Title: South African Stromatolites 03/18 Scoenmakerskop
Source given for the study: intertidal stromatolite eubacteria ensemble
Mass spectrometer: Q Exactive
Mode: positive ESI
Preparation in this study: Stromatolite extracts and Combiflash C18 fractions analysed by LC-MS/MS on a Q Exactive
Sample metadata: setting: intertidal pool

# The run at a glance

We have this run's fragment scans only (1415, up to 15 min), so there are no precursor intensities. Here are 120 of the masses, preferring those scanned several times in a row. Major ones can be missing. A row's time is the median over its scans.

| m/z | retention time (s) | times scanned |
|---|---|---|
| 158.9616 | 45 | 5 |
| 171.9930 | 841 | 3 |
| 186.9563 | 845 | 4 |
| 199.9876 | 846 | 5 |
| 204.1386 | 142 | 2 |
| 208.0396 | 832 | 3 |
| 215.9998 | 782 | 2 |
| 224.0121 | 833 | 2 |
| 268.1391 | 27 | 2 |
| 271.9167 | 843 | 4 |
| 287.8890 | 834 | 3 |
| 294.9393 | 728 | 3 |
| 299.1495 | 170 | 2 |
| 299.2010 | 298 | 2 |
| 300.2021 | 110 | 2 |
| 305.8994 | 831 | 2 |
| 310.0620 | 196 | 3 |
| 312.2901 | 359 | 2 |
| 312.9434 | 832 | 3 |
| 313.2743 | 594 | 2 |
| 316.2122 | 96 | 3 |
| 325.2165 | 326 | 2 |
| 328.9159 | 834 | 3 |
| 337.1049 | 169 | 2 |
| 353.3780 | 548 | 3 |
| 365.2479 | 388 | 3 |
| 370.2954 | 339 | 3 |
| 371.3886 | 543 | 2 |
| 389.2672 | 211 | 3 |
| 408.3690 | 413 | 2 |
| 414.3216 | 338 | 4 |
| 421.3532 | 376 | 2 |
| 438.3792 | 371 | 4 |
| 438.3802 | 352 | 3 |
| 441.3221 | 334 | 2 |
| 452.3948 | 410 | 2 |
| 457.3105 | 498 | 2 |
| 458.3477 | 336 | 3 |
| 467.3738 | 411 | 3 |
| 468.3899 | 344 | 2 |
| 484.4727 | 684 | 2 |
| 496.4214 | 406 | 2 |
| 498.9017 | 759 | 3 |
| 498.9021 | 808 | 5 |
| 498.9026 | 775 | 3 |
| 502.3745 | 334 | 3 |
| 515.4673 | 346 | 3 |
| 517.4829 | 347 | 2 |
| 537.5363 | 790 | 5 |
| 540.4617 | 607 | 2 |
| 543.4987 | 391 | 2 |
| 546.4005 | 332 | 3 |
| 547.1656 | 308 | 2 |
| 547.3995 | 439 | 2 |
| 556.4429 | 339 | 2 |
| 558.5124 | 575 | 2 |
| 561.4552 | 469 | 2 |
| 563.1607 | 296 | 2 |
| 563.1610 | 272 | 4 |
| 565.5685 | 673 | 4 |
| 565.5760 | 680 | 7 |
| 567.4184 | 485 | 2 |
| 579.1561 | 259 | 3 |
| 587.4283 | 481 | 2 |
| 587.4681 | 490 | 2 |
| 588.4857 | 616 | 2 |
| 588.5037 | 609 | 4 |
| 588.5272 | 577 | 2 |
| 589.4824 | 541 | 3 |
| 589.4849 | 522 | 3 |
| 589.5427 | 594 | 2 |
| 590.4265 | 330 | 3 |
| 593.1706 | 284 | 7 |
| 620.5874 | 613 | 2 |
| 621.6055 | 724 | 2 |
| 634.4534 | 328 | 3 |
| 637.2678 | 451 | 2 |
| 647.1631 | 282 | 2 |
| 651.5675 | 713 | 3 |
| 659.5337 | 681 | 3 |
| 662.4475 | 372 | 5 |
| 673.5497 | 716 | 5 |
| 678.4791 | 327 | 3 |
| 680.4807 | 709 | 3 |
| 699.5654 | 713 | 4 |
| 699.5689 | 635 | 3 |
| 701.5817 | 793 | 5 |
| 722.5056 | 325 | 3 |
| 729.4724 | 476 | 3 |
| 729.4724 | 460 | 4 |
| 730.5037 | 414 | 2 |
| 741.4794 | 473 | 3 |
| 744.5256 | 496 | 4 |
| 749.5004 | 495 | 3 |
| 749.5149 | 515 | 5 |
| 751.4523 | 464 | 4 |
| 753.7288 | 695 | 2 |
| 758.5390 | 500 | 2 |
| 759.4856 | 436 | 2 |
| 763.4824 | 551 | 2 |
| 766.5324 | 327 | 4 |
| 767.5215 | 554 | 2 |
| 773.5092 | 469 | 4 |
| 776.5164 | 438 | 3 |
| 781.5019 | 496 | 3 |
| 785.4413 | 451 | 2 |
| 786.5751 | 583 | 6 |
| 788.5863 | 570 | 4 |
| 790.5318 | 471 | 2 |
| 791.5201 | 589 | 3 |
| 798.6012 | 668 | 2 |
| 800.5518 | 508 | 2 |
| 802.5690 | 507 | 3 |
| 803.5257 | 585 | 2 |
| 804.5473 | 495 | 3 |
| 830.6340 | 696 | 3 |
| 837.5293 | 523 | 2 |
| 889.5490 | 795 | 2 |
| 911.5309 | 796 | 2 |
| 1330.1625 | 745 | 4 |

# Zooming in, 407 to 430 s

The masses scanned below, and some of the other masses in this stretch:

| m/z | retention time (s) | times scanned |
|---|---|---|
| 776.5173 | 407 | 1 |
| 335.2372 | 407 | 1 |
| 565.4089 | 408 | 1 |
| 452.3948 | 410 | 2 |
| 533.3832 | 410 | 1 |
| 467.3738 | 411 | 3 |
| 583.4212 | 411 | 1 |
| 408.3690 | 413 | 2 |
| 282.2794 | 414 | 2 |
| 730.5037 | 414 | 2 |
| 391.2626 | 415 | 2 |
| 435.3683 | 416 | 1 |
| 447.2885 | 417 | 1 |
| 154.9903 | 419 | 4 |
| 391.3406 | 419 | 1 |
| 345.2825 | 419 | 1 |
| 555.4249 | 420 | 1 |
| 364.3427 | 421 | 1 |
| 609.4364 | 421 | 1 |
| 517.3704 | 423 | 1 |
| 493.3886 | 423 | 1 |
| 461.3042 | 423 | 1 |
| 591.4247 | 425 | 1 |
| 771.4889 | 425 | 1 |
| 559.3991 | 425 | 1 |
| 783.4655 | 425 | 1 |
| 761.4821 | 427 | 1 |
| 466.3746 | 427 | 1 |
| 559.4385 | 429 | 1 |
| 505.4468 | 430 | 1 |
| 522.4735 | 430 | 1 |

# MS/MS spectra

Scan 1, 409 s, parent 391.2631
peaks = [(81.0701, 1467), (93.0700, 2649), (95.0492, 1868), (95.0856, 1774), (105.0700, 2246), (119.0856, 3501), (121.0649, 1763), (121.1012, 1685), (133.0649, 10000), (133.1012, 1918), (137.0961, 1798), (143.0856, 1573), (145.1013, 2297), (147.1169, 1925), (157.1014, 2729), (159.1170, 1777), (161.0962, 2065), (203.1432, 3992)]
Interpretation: Tentative composition C27H35O2+.
Ranked candidates for C27H34O2 [M+H]+: CC(C=CC=O)=CC=CC=C(C)C=CC=C(C)C=CC1=C(C)C(=O)CCC1(C)C (in silico): 0.21; not listed: 0.79
Fragment ions: 203.1432 C14H19O+; 161.0962 C11H13O+; 159.1170 C12H15+; 157.1014 C12H13+; 147.1169 C11H15+; 145.1013 C11H13+; 143.0856 C11H11+; 137.0961 C9H13O+; 133.1012 C10H13+; 133.0649 C9H9O+; 121.1012 C9H13+; 121.0649 C8H9O+; 119.0856 C9H11+; 105.0700 C8H9+; 95.0856 C7H11+; 95.0492 C6H7O+; 93.0700 C7H9+; 81.0701 C6H9+

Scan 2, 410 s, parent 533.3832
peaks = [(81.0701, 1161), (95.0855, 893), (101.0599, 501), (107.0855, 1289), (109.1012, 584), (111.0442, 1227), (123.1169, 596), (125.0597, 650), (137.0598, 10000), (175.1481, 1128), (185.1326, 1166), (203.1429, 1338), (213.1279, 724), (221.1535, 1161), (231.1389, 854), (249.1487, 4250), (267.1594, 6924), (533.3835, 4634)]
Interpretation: Ion formula C32H53O6+; adduct and structure open.
Fragment ions: 533.3835 C32H53O6+ (precursor); 267.1594 C15H23O4+; 249.1487 C15H21O3+; 231.1389 C15H19O2+; 221.1535 C14H21O2+; 213.1279 C15H17O+; 203.1429 C14H19O+; 185.1326 C14H17+; 175.1481 C13H19+; 137.0598 C8H9O2+; 125.0597 C7H9O2+; 123.1169 C9H15+; 111.0442 C6H7O2+; 109.1012 C8H13+; 107.0855 C8H11+; 101.0599 C5H9O2+; 95.0855 C7H11+; 81.0701 C6H9+

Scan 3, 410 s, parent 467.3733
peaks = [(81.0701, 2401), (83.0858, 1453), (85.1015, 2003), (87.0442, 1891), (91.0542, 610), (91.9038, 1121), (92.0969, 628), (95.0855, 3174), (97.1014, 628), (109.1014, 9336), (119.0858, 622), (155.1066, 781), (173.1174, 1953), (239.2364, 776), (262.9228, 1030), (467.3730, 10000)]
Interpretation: Tentative composition C28H51O5+.
Fragment ions: 467.3730 C28H51O5+ (precursor); 239.2364 C16H31O+; 173.1174 C9H17O3+; 155.1066 C9H15O2+; 119.0858 C9H11+; 109.1014 C8H13+; 97.1014 C7H13+; 95.0855 C7H11+; 91.0542 C7H7+; 87.0442 C4H7O2+; 85.1015 C6H13+; 83.0858 C6H11+; 81.0701 C6H9+

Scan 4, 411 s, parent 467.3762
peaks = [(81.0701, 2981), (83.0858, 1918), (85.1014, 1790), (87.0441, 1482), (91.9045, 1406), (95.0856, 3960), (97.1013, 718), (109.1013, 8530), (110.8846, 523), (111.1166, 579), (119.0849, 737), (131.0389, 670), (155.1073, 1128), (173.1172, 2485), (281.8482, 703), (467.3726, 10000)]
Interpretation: Tentative composition C28H51O5+.
Fragment ions: 467.3726 C28H51O5+ (precursor); 173.1172 C9H17O3+; 155.1073 C9H15O2+; 119.0849 C9H11+; 111.1166 C8H15+; 109.1013 C8H13+; 97.1013 C7H13+; 95.0856 C7H11+; 87.0441 C4H7O2+; 85.1014 C6H13+; 83.0858 C6H11+; 81.0701 C6H9+

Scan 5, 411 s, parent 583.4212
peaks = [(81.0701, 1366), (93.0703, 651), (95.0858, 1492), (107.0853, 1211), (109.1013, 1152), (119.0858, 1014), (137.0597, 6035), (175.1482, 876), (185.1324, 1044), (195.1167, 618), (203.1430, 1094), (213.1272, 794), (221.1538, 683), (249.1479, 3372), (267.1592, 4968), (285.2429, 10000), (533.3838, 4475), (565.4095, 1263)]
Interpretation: Tentative composition C33H59O8+.
Fragment ions: 565.4095 C33H57O7+; 533.3838 C32H53O6+; 285.2429 C17H33O3+; 267.1592 C15H23O4+; 249.1479 C15H21O3+; 221.1538 C14H21O2+; 213.1272 C15H17O+; 203.1430 C14H19O+; 195.1167 C15H15+; 185.1324 C14H17+; 175.1482 C13H19+; 137.0597 C8H9O2+; 119.0858 C9H11+; 109.1013 C8H13+; 107.0853 C8H11+; 95.0858 C7H11+; 93.0703 C7H9+; 81.0701 C6H9+

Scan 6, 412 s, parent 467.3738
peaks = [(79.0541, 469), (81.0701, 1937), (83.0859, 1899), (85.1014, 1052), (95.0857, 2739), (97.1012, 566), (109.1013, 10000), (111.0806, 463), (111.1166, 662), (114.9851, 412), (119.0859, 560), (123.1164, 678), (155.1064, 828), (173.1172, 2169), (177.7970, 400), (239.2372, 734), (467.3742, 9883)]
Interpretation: Tentative composition C28H51O5+.
Fragment ions: 467.3742 C28H51O5+ (precursor); 239.2372 C16H31O+; 173.1172 C9H17O3+; 155.1064 C9H15O2+; 123.1164 C9H15+; 119.0859 C9H11+; 111.1166 C8H15+; 111.0806 C7H11O+; 109.1013 C8H13+; 97.1012 C7H13+; 95.0857 C7H11+; 85.1014 C6H13+; 83.0859 C6H11+; 81.0701 C6H9+; 79.0541 C6H7+

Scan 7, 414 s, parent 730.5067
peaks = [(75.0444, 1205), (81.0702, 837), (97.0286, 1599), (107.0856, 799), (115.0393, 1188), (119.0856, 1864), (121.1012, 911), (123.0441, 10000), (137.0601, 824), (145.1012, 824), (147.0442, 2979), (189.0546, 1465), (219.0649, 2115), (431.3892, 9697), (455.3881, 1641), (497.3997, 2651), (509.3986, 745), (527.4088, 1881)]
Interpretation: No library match. Tentative formulas, best first: C46H68NO6+, score 0.12. Fragments with one fitting formula: 145.1012 C11H13+, 137.0601 C8H9O2+, 123.0441 C7H7O2+, 121.1012 C9H13+, 119.0856 C9H11+, 115.0393 C5H7O3+, 107.0856 C8H11+, 97.0286 C5H5O2+, 81.0702 C6H9+, 75.0444 C3H7O2+.

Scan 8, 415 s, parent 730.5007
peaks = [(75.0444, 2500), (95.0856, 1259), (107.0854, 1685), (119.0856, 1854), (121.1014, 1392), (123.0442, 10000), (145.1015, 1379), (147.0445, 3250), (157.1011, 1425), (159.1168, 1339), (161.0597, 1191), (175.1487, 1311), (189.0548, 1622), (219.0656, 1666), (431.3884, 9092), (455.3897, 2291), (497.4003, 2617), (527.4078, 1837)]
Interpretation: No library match. Tentative formulas, best first: C41H68N3O8+, score 0.30; C39H73NO9P+, score 0.22. Fragments with one fitting formula: 159.1168 C12H15+, 157.1011 C12H13+, 145.1015 C11H13+, 123.0442 C7H7O2+, 121.1014 C9H13+, 119.0856 C9H11+, 107.0854 C8H11+, 95.0856 C7H11+, 75.0444 C3H7O2+.

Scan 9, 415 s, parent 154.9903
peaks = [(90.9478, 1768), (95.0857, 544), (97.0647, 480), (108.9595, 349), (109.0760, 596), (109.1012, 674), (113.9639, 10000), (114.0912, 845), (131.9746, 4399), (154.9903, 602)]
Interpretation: Probably not a sample metabolite as such: iron adduct ion, FeC4H7N2O+.

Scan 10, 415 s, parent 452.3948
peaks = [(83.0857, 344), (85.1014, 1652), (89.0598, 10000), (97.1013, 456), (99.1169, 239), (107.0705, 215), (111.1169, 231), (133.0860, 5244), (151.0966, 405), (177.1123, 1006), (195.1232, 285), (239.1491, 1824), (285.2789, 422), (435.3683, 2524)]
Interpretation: [M+NH4]+ of C24H50O6; probably CCCCCCCCCCCCCCOCCOCCOCCOCCOCCO or a near isomer. Class: Organooxygen compounds.
Fragment ions: 435.3683 C24H51O6+; 239.1491 C10H23O6+; 151.0966 C6H15O4+; 97.1013 C7H13+; 85.1014 C6H13+

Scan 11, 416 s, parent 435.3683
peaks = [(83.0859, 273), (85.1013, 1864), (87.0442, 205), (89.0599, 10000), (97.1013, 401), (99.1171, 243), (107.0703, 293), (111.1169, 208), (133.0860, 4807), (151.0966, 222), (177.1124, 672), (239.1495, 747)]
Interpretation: Ion formula C24H51O6+; adduct and structure open. Class: Organooxygen compounds.
Fragment ions: 239.1495 C10H23O6+; 97.1013 C7H13+; 85.1013 C6H13+

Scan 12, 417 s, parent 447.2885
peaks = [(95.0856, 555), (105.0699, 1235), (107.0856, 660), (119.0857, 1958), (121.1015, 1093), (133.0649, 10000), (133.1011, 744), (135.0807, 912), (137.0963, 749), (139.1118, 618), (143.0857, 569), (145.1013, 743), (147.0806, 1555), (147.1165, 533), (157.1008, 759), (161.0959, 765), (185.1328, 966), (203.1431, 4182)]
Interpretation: Tentative composition C30H39O3+. This scan alone may not settle the call.
Fragment ions: 203.1431 C14H19O+; 185.1328 C14H17+; 161.0959 C11H13O+; 157.1008 C12H13+; 147.1165 C11H15+; 147.0806 C10H11O+; 145.1013 C11H13+; 143.0857 C11H11+; 139.1118 C9H15O+; 137.0963 C9H13O+; 135.0807 C9H11O+; 133.1011 C10H13+; 133.0649 C9H9O+; 121.1015 C9H13+; 119.0857 C9H11+; 107.0856 C8H11+; 105.0699 C8H9+; 95.0856 C7H11+

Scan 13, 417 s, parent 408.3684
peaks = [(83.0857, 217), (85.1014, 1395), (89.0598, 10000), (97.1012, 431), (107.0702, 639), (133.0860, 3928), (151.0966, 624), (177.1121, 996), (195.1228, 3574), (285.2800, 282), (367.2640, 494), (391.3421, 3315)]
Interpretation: Tentatively 2-[2-[2-(2-tetradecoxyethoxy)ethoxy]ethoxy]ethanol, CCCCCCCCCCCCCCOCCOCCOCCOCCO or a related isomer (C22H46O5, [M+NH4]+). Class: Organooxygen compounds.
Fragment ions: 391.3421 C22H47O5+; 195.1228 C8H19O5+; 151.0966 C6H15O4+; 107.0702 C4H11O3+; 97.1012 C7H13+; 85.1014 C6H13+

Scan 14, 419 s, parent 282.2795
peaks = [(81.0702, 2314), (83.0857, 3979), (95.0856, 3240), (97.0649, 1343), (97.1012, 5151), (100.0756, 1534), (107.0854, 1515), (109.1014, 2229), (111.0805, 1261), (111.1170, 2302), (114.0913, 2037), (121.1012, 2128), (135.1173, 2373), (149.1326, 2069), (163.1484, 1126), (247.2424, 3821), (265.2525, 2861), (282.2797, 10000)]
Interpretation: Tentatively the lipid FA 18:1 amide (C18H35NO, [M+H]+).
Fragment ions: 282.2797 C18H36NO+ (precursor); 265.2525 C18H33O+; 247.2424 C18H31+; 149.1326 C11H17+; 135.1173 C10H15+; 121.1012 C9H13+; 114.0913 C6H12NO+; 111.1170 C8H15+; 111.0805 C7H11O+; 109.1014 C8H13+; 107.0854 C8H11+; 100.0756 C5H10NO+; 97.1012 C7H13+; 97.0649 C6H9O+; 95.0856 C7H11+; 83.0857 C6H11+; 81.0702 C6H9+

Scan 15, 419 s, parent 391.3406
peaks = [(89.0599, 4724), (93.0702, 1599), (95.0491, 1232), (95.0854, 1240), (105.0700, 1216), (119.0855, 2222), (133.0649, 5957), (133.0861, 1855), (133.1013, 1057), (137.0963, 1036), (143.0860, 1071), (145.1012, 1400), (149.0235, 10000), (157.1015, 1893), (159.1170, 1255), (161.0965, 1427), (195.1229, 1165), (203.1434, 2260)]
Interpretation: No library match. No formula scored well. Fragments with one fitting formula: 159.1170 C12H15+, 157.1015 C12H13+, 145.1012 C11H13+, 143.0860 C11H11+, 137.0963 C9H13O+, 133.1013 C10H13+, 133.0861 C6H13O3+, 119.0855 C9H11+, 105.0700 C8H9+, 95.0854 C7H11+, 95.0491 C6H7O+, 93.0702 C7H9+, 89.0599 C4H9O2+. Often a marker: 133.0861 (polyethylene glycol unit), 89.0599 (polyethylene glycol unit); isomers are possible.

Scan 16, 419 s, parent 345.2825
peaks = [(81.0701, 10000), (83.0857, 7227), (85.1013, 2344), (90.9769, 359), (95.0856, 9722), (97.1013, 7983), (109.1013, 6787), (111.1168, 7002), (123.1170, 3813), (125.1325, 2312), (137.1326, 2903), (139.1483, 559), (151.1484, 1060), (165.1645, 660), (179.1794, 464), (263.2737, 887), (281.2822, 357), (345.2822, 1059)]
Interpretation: Ion C20H41O2S+; neutral C20H40O2S, RDBE 1; structure open.
Fragment ions: 345.2822 C20H41O2S+ (precursor); 263.2737 C19H35+; 179.1794 C13H23+; 165.1645 C12H21+; 151.1484 C11H19+; 139.1483 C10H19+; 137.1326 C10H17+; 125.1325 C9H17+; 123.1170 C9H15+; 111.1168 C8H15+; 109.1013 C8H13+; 97.1013 C7H13+; 95.0856 C7H11+; 85.1013 C6H13+; 83.0857 C6H11+; 81.0701 C6H9+

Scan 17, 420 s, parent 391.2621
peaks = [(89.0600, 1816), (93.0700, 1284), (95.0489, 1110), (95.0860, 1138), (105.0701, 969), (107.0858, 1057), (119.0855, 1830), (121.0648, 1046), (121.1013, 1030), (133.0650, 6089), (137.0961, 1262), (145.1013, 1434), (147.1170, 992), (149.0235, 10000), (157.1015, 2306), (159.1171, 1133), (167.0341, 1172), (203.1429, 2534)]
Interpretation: Tentative composition C27H35O2+.
Ranked candidates for C27H34O2 [M+H]+: CC(C=CC=O)=CC=CC=C(C)C=CC=C(C)C=CC1=C(C)C(=O)CCC1(C)C (in silico): 0.21; not listed: 0.79
Fragment ions: 203.1429 C14H19O+; 159.1171 C12H15+; 157.1015 C12H13+; 147.1170 C11H15+; 145.1013 C11H13+; 137.0961 C9H13O+; 133.0650 C9H9O+; 121.1013 C9H13+; 121.0648 C8H9O+; 119.0855 C9H11+; 107.0858 C8H11+; 105.0701 C8H9+; 95.0860 C7H11+; 95.0489 C6H7O+; 93.0700 C7H9+

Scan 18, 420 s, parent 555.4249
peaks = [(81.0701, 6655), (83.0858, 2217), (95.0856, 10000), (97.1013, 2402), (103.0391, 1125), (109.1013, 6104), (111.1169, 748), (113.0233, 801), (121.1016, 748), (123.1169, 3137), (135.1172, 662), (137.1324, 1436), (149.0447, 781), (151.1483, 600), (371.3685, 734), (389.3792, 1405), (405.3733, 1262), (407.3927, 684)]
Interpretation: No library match. Tentative formulas, best first: C32H59O7+, score 0.55. The first would be C32H58O7 as [M+H]+. Under C32H59O7+: assigned product ions: 405.3733 C27H49O2+, 389.3792 C27H49O+, 371.3685 C27H47+, 151.1483 C11H19+, 149.0447 C5H9O5+, 137.1324 C10H17+, 135.1172 C10H15+, 123.1169 C9H15+, 121.1016 C9H13+, 113.0233 C5H5O3+, 111.1169 C8H15+, 109.1013 C8H13+, 103.0391 C4H7O3+, 97.1013 C7H13+, 95.0856 C7H11+, 83.0858 C6H11+, 81.0701 C6H9+.

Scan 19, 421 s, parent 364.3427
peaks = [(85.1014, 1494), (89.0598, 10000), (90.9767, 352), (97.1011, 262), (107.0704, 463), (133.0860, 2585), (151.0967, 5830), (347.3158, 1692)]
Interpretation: Tentatively 2-[2-(2-tetradecoxyethoxy)ethoxy]ethanol, CCCCCCCCCCCCCCOCCOCCOCCO or a related isomer (C20H42O4, [M+NH4]+). Class: Organooxygen compounds.
Fragment ions: 347.3158 C20H43O4+; 151.0967 C6H15O4+; 107.0704 C4H11O3+; 85.1014 C6H13+

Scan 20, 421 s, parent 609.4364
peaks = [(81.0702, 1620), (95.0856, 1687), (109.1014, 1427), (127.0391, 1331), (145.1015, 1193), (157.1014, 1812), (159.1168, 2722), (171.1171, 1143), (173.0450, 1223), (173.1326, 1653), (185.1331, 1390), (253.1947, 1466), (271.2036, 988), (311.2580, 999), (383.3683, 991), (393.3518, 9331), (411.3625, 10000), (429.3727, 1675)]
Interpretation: Ion C35H61O8+, likely [M+H]+ of C35H60O8; structure open.
Fragment ions: 429.3727 C29H49O2+; 411.3625 C29H47O+; 383.3683 C28H47+; 311.2580 C19H35O3+; 253.1947 C19H25+; 185.1331 C14H17+; 173.1326 C13H17+; 173.0450 C7H9O5+; 171.1171 C13H15+; 159.1168 C12H15+; 157.1014 C12H13+; 145.1015 C11H13+; 127.0391 C6H7O3+; 109.1014 C8H13+; 95.0856 C7H11+; 81.0702 C6H9+

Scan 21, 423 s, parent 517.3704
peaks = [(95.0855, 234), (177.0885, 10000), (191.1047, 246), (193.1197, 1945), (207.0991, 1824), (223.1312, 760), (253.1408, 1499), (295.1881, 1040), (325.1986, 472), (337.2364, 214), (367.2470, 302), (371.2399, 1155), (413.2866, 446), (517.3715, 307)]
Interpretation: Tentative composition C24H49N6O6+.
Ranked candidates for C24H48N6O6 [M+H]+: CCCCOCN(COC)c1nc(N(COC)COCCCC)nc(N(COC)COCCCC)n1: 0.16; not listed: 0.84
Fragment ions: 517.3715 C24H49N6O6+ (precursor); 413.2866 C19H37N6O4+; 371.2399 C16H31N6O4+; 253.1408 C10H17N6O2+; 223.1312 C9H15N6O+; 207.0991 C8H11N6O+; 193.1197 C8H13N6+; 177.0885 C7H9N6+

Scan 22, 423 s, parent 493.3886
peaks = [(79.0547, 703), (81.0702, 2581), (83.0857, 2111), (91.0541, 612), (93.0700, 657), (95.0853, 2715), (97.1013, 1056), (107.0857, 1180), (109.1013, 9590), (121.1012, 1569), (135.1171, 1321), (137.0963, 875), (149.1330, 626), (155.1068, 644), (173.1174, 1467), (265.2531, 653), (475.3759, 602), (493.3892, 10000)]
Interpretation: Ion formula C30H53O5+; adduct and structure open.
Fragment ions: 493.3892 C30H53O5+ (precursor); 265.2531 C18H33O+; 173.1174 C9H17O3+; 155.1068 C9H15O2+; 149.1330 C11H17+; 137.0963 C9H13O+; 135.1171 C10H15+; 121.1012 C9H13+; 109.1013 C8H13+; 107.0857 C8H11+; 97.1013 C7H13+; 95.0853 C7H11+; 93.0700 C7H9+; 91.0541 C7H7+; 83.0857 C6H11+; 81.0702 C6H9+; 79.0547 C6H7+

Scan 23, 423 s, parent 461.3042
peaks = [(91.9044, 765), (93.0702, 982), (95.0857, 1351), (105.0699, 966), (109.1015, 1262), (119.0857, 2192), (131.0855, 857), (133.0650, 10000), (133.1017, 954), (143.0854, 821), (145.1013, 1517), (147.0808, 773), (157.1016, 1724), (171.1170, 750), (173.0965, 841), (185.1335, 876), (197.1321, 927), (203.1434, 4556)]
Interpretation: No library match. Tentative formulas, best first: C31H41O3+, score 0.24. Fragments with one fitting formula: 171.1170 C13H15+, 157.1016 C12H13+, 145.1013 C11H13+, 143.0854 C11H11+, 133.1017 C10H13+, 131.0855 C10H11+, 119.0857 C9H11+, 109.1015 C8H13+, 105.0699 C8H9+, 95.0857 C7H11+, 93.0702 C7H9+.

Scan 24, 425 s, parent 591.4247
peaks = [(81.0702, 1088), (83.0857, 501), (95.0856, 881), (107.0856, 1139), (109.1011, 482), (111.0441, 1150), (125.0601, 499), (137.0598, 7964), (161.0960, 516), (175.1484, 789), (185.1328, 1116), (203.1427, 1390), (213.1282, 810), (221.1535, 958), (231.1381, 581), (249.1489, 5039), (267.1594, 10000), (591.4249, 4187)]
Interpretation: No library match. Tentative formulas, best first: C35H59O7+, score 0.32. Fragments with one fitting formula: 111.0441 C6H7O2+, 107.0856 C8H11+, 95.0856 C7H11+, 83.0857 C6H11+, 81.0702 C6H9+.

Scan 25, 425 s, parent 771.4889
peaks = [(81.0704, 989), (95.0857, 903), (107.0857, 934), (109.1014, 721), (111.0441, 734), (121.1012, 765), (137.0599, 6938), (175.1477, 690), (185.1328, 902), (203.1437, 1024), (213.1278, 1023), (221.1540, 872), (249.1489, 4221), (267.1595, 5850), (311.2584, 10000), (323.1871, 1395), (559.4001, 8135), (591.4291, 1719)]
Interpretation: Tentative composition C41H71O13+. This ion alone may not settle the call.
Fragment ions: 559.4001 C34H55O6+; 311.2584 C19H35O3+; 267.1595 C15H23O4+; 249.1489 C15H21O3+; 221.1540 C14H21O2+; 213.1278 C15H17O+; 203.1437 C14H19O+; 185.1328 C14H17+; 175.1477 C13H19+; 137.0599 C8H9O2+; 121.1012 C9H13+; 111.0441 C6H7O2+; 109.1014 C8H13+; 107.0857 C8H11+; 95.0857 C7H11+; 81.0704 C6H9+

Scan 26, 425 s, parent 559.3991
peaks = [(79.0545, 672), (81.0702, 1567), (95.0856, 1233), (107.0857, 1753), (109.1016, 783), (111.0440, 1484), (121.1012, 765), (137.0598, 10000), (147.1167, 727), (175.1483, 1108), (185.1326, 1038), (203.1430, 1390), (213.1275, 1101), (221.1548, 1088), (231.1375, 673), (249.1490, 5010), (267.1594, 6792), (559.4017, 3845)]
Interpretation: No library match. Tentative formulas, best first: C34H55O6+, score 0.81. Under C34H55O6+: assigned product ions: 267.1594 C15H23O4+, 249.1490 C15H21O3+, 231.1375 C15H19O2+, 221.1548 C14H21O2+, 213.1275 C15H17O+, 203.1430 C14H19O+, 185.1326 C14H17+, 175.1483 C13H19+, 147.1167 C11H15+, 137.0598 C8H9O2+, 121.1012 C9H13+, 111.0440 C6H7O2+, 109.1016 C8H13+, 107.0857 C8H11+, 95.0856 C7H11+, 81.0702 C6H9+, 79.0545 C6H7+.

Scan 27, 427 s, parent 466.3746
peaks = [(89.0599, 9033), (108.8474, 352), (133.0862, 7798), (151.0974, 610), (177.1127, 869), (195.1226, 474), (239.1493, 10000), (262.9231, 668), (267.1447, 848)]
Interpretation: Ion C24H52NO7+, likely [M+NH4]+ of C24H48O7; structure open. Class: Carboxylic acids and derivatives.
Fragment ions: 267.1447 C11H23O7+; 239.1493 C10H23O6+; 195.1226 C8H19O5+; 151.0974 C6H15O4+

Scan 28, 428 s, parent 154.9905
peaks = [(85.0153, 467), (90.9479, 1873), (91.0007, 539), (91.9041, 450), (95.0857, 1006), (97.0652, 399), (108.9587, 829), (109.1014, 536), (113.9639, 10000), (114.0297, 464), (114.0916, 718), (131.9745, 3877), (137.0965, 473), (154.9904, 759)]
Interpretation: Probably not a sample metabolite as such: iron adduct ion, FeC4H7N2O+.

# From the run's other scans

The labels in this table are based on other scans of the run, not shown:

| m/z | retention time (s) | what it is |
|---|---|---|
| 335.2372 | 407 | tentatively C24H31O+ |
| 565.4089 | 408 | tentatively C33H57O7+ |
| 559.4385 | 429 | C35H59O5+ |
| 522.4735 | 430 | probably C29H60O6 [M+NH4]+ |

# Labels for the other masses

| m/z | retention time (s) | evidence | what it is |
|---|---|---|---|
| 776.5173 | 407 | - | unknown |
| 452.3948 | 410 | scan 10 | likely CCCCCCCCCCCCCCOCCOCCOCCOCCOCCO or an isomer, C24H50O6 [M+NH4]+, usually a lab contaminant |
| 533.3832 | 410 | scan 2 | C32H53O6+ |
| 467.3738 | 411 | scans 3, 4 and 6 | tentatively C28H51O5+ |
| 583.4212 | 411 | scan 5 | tentatively C33H59O8+ |
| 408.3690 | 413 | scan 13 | tentatively 2-[2-[2-(2-tetradecoxyethoxy)ethoxy]ethoxy]ethanol or an isomer, C22H46O5 [M+NH4]+, usually a lab contaminant |
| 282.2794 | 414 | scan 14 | tentatively FA 18:1 amide, C18H35NO [M+H]+, usually a lab contaminant |
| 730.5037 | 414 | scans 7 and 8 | unknown |
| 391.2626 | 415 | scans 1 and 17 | tentatively C27H35O2+ |
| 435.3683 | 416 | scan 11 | C24H51O6+ |
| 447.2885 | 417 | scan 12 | tentatively C30H39O3+ |
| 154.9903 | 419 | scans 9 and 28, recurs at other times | probably an iron adduct ion (perhaps background, or a peak's tail) |
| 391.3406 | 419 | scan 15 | unknown |
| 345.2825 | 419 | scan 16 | C20H41O2S+ |
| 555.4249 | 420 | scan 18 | unknown |
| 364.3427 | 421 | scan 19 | tentatively 2-[2-(2-tetradecoxyethoxy)ethoxy]ethanol or an isomer, C20H42O4 [M+NH4]+, usually a lab contaminant |
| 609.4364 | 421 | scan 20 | probably C35H60O8 [M+H]+ |
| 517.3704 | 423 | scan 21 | tentatively C24H49N6O6+ |
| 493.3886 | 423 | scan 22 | C30H53O5+ |
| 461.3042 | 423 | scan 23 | unknown |
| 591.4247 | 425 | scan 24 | unknown |
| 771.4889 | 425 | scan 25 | tentatively C41H71O13+ |
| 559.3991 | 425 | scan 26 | unknown |
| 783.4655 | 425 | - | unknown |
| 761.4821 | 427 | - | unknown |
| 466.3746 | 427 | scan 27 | probably C24H48O7 [M+NH4]+ |
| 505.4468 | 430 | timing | probably [M+H]+ of the molecule that gives 522.4735 (C29H60O6) |

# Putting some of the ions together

- At 430 s, 2 masses probably come from one molecule, C29H60O6: 522.4735 [M+NH4]+ and 505.4468 [M+H]+.